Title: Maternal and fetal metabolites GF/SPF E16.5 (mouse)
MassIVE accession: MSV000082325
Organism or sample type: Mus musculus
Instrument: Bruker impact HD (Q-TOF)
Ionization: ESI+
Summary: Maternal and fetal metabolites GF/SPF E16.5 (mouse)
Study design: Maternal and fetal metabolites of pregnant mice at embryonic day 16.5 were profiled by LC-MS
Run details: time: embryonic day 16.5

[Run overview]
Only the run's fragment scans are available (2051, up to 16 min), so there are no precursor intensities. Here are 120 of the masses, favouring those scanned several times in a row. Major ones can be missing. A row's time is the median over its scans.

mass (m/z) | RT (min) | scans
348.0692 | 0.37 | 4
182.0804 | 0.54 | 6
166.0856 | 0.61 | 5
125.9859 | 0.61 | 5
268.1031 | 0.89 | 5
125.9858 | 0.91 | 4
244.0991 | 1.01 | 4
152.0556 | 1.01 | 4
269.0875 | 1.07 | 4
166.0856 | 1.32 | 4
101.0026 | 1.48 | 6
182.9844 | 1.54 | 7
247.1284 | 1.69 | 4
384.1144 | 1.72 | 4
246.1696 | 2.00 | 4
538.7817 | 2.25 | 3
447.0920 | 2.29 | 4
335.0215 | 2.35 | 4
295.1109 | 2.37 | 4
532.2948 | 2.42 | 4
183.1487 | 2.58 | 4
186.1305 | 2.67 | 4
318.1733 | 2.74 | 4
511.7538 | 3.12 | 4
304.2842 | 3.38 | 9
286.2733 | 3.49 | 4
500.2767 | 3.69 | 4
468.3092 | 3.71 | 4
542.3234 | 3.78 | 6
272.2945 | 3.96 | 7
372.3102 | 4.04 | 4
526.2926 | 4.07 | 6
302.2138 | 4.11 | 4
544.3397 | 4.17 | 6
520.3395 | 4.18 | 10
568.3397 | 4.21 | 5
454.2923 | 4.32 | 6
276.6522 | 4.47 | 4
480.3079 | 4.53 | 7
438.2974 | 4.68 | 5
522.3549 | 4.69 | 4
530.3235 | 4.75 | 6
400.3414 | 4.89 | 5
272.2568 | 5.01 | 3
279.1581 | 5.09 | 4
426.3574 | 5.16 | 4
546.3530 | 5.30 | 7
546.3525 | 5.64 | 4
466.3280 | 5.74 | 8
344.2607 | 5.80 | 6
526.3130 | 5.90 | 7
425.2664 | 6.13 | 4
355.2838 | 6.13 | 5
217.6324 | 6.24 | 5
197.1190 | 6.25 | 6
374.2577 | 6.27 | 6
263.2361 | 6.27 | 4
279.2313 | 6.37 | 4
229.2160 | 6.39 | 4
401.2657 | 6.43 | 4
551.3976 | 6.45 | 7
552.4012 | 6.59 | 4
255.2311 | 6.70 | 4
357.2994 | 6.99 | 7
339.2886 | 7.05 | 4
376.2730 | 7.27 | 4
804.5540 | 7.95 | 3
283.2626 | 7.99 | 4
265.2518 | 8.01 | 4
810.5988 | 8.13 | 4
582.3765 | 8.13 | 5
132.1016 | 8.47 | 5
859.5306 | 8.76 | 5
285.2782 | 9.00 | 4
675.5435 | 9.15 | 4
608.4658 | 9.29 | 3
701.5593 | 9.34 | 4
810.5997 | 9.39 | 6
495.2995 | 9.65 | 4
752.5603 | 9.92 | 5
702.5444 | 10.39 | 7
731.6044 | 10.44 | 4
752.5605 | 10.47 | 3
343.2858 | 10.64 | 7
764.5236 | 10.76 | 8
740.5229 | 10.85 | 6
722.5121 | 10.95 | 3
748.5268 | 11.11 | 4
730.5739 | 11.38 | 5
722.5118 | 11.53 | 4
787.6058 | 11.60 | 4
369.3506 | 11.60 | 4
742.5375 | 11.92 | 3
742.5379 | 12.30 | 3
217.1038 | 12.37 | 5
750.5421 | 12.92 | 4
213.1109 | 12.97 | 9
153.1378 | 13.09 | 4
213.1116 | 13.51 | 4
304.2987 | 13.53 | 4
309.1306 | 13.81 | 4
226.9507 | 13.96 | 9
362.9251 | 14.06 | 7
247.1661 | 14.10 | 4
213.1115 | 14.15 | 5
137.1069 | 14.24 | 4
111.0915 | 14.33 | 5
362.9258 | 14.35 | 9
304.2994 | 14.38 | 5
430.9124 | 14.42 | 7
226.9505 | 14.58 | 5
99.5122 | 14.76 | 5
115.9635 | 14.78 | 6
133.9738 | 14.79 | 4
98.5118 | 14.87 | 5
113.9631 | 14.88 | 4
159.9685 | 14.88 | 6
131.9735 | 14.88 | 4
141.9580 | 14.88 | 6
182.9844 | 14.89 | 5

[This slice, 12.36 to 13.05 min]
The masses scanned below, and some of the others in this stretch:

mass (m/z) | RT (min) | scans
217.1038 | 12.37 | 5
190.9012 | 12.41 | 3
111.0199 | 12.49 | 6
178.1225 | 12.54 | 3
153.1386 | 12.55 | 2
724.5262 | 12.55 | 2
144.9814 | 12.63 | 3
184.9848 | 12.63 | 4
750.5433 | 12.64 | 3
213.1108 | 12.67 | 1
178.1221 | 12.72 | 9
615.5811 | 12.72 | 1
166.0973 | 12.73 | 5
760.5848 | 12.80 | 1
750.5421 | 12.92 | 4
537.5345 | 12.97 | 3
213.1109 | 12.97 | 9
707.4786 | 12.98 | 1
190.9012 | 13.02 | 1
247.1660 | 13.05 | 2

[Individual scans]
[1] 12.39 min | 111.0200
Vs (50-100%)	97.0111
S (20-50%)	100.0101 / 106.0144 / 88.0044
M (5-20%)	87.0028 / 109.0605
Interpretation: Ion formula probably C2H8O3P+. A better scan would help confirm this. Some main peaks are unassigned, so the spectrum may be mixed.

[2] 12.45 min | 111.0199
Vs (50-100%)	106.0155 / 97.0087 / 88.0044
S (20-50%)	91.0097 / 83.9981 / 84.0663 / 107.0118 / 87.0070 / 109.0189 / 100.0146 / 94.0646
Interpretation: The ion is C2H8O3P+. A better scan would help confirm this. Some main peaks are unassigned, so the spectrum may be mixed.

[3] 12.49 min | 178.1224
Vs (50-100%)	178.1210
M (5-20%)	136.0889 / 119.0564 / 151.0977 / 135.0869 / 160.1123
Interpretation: Likely formula C11H15NO ([M+H]+, ion C11H16NO+).
Ranked candidates for C11H15NO [M+H]+: 2-isocyano-4,4,6,6-tetramethylcyclohex-2-en-1-one, [C-]#[N+]C1=CC(C)(C)CC(C)(C)C1=O 0.06; 4-phenylpiperidin-4-ol, OC1(c2ccccc2)CCNCC1 0.04; 1-(1H-azepin-2-yl)cyclopentan-1-ol, OC1(C2=CC=CC=CN2)CCCC1 0.03; none of these 0.87

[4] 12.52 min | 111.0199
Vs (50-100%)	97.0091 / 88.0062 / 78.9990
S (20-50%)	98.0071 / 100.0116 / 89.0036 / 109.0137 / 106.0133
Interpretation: The ion is C2H8O3P+. A better scan would help confirm this. Some main peaks are unassigned, so the spectrum may be mixed.

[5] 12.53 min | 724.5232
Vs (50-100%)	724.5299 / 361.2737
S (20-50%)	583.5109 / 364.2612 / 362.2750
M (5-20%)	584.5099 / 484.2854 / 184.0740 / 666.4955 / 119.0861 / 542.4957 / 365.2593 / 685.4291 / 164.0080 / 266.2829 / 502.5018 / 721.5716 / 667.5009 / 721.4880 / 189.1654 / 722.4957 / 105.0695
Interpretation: Fragments: 584.5099 C35H71NO3P+, 361.2737 C23H37O3+. The ion is C41H75NO7P+. Likely class: Glycerophospholipids.

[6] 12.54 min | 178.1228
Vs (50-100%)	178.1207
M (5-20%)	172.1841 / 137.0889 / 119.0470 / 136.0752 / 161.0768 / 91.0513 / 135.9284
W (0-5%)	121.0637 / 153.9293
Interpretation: Fragment formulas: 136.0752 C8H10NO+, 121.0637 C8H9O+. Likely formula C11H15NO ([M+H]+, ion C11H16NO+).

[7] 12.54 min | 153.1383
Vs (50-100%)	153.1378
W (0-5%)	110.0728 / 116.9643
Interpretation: Ion formula probably C9H17N2+. A better scan would help confirm this.

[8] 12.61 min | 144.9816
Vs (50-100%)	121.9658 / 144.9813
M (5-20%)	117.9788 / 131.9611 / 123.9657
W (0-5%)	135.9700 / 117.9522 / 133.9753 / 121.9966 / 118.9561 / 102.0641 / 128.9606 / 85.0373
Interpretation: Reads as inorganic or metal-containing ion.

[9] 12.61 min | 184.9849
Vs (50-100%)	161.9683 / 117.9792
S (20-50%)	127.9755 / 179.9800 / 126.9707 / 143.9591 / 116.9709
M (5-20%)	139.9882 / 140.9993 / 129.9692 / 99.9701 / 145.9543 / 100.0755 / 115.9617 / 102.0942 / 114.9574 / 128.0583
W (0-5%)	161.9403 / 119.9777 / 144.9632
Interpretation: Reads as inorganic or metal-containing ion.

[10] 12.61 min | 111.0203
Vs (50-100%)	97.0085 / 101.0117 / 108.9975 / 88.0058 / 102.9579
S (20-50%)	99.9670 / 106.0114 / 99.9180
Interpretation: Likely formula C2H7O3P ([M+H]+, ion C2H8O3P+).

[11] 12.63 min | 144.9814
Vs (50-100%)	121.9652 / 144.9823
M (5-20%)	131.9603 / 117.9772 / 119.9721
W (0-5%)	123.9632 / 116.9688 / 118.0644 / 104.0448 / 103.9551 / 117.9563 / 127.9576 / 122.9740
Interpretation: Reads as inorganic or metal-containing ion.

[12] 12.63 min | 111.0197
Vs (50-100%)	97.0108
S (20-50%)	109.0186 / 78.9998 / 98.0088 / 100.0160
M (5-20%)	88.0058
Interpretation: The ion is C2H8O3P+. A better scan would help confirm this.

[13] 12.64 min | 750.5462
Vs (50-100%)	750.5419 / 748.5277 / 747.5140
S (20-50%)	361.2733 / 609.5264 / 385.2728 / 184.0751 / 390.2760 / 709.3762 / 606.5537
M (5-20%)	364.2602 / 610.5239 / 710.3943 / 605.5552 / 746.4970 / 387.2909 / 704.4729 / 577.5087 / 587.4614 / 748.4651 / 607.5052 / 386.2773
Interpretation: Fragments: 609.5264 C41H69O3+, 361.2733 C23H37O3+. The ion is C43H77NO7P+. Likely class: Glycerophospholipids.

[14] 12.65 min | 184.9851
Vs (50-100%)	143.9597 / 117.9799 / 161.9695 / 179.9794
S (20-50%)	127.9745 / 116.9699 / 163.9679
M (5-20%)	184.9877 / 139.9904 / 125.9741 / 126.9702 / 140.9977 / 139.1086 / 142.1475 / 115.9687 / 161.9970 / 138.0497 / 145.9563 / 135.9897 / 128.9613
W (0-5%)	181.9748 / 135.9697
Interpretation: Reads as inorganic or metal-containing ion.

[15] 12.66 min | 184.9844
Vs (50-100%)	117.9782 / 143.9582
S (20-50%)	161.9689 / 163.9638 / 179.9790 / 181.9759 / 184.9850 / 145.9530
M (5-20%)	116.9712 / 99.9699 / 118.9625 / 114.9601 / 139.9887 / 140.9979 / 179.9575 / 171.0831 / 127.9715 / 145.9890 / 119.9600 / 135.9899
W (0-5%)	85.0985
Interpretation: Reads as inorganic or metal-containing ion.

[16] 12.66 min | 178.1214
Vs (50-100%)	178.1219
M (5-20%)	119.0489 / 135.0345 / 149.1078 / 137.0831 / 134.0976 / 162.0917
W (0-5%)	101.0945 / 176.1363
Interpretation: The ion is C11H16NO+. A better scan would help confirm this.
Ranked candidates for C11H16NO [M]+: trimethyl(phenacyl)azanium, C[N+](C)(C)CC(=O)c1ccccc1 0.16; [(E)-2-(4-hydroxyphenyl)ethenyl]-trimethylazanium, C[N+](C)(C)C=Cc1ccc(O)cc1 0.06; trimethyl-(4-methylbenzoyl)azanium, Cc1ccc(C(=O)[N+](C)(C)C)cc1 0.05; (2-formylphenyl)methyl-trimethylazanium, C[N+](C)(C)Cc1ccccc1C=O 0.04; none of these 0.69

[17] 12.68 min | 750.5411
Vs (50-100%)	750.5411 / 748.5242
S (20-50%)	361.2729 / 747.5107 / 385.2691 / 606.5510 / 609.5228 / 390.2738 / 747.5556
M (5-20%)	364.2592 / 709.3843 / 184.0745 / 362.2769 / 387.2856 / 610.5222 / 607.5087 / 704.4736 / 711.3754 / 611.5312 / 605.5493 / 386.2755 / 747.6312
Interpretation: Fragment formulas: 607.5087 C41H67O3+, 390.2738 C20H41NO4P+, 387.2856 C25H39O3+, 385.2691 C18H42O6P+, 364.2592 C18H39NO4P+, 361.2729 C23H37O3+. The ion is C43H77NO7P+. Likely class: Glycerophospholipids.

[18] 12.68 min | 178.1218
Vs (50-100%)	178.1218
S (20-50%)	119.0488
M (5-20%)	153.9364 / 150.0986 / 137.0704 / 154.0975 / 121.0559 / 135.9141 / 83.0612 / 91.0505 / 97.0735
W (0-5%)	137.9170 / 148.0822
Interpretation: Ion formula probably C11H16NO+.

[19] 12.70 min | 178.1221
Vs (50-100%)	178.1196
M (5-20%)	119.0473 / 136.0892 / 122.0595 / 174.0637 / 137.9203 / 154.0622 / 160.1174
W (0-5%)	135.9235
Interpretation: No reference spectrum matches. Formula: undetermined. Losses from the precursor: C4H8 to 122.0595, C3H9N to 119.0473.

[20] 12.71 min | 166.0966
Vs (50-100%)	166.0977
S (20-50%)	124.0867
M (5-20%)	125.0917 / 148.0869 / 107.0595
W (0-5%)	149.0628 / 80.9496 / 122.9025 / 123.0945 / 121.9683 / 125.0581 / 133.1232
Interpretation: Likely formula C8H11N3O ([M+H]+, ion C8H12N3O+). A better scan would help confirm this.
Ranked candidates for C8H11N3O [M+H]+: N-(4,6-dimethylpyrimidin-2-yl)acetamide, CC(=O)Nc1nc(C)cc(C)n1 0.31; N-(2,4-diaminophenyl)acetamide, CC(=O)Nc1ccc(N)cc1N 0.04; none of these 0.65

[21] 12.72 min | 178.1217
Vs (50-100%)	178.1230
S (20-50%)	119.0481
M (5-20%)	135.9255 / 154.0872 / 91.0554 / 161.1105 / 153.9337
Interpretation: Ion formula probably C11H16NO+. A better scan would help confirm this.

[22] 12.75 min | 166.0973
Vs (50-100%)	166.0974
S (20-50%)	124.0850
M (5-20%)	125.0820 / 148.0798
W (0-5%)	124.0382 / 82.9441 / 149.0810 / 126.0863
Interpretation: Ion formula probably C8H12N3O+. A better scan would help confirm this.

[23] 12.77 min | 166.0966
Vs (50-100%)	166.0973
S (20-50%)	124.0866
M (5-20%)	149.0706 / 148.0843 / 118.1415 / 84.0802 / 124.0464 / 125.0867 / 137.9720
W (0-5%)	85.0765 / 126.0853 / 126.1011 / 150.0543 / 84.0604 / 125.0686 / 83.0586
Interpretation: Ion formula probably C8H12N3O+.
Ranked candidates for C8H11N3O [M+H]+: N-(2,4-diaminophenyl)acetamide, CC(=O)Nc1ccc(N)cc1N 0.12; CC(=O)Nc1cc(C)cc(N)n1 (in silico) 0.04; none of these 0.84

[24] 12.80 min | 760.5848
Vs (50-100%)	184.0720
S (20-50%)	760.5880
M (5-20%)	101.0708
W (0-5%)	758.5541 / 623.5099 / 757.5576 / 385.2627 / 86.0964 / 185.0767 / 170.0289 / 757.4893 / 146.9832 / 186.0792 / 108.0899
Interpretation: Likely formula C42H82NO8P ([M+H]+, ion C42H83NO8P+). Likely class: Glycerophospholipids.

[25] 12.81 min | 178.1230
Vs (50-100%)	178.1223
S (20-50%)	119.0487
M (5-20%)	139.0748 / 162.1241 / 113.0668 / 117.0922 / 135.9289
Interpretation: Ion formula probably C11H16NO+.

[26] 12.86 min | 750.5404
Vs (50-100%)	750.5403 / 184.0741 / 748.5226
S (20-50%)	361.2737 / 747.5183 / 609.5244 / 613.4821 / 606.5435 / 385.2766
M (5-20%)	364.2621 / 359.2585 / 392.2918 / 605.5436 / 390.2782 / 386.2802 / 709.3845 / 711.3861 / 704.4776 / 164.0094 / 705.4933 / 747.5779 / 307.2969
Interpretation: Assigned ions: 609.5244 C41H69O3+, 606.5435 C38H72NO4+, 361.2737 C23H37O3+, 359.2585 C23H35O3+, 307.2969 C21H39O+, 164.0094 C4H7NO4P+. Ion formula probably C43H77NO7P+.

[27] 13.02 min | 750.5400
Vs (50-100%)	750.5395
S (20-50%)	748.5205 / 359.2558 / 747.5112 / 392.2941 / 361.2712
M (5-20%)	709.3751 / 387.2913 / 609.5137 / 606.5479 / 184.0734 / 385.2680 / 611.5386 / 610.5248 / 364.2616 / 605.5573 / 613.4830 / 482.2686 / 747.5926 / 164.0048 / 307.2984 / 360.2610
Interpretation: Assigned ions: 611.5386 C41H71O3+, 392.2941 C27H38NO+, 385.2680 C18H42O6P+, 361.2712 C23H37O3+, 359.2558 C23H35O3+, 184.0734 C5H15NO4P+. Ion formula probably C43H77NO7P+. Likely class: Glycerophospholipids.

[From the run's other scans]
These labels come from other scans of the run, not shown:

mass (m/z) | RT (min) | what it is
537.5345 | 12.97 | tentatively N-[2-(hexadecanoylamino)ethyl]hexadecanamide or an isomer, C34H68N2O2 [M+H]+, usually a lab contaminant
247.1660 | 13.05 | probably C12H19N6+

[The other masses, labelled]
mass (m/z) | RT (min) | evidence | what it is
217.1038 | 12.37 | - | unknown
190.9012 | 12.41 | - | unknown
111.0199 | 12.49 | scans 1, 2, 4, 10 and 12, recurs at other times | probably C2H7O3P [M+H]+ (perhaps background, or a peak's tail)
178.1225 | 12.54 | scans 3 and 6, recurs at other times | probably C11H15NO [M+H]+ (perhaps background, or a peak's tail)
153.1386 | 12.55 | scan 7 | tentatively C9H17N2+
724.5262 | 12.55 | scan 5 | C41H75NO7P+
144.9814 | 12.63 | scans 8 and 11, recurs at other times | probably an inorganic or metal-containing ion (perhaps background, or a peak's tail)
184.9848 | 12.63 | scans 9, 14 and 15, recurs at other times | probably an inorganic or metal-containing ion (perhaps background, or a peak's tail)
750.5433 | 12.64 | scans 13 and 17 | C43H77NO7P+
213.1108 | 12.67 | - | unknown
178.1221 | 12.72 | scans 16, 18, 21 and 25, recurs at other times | probably C11H16NO+ (perhaps background, or a peak's tail)
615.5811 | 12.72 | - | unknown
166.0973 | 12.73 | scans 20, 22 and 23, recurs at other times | probably C8H11N3O [M+H]+ (perhaps background, or a peak's tail)
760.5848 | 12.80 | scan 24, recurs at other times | probably C42H82NO8P [M+H]+ (perhaps background, or a peak's tail)
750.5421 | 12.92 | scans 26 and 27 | tentatively C43H77NO7P+
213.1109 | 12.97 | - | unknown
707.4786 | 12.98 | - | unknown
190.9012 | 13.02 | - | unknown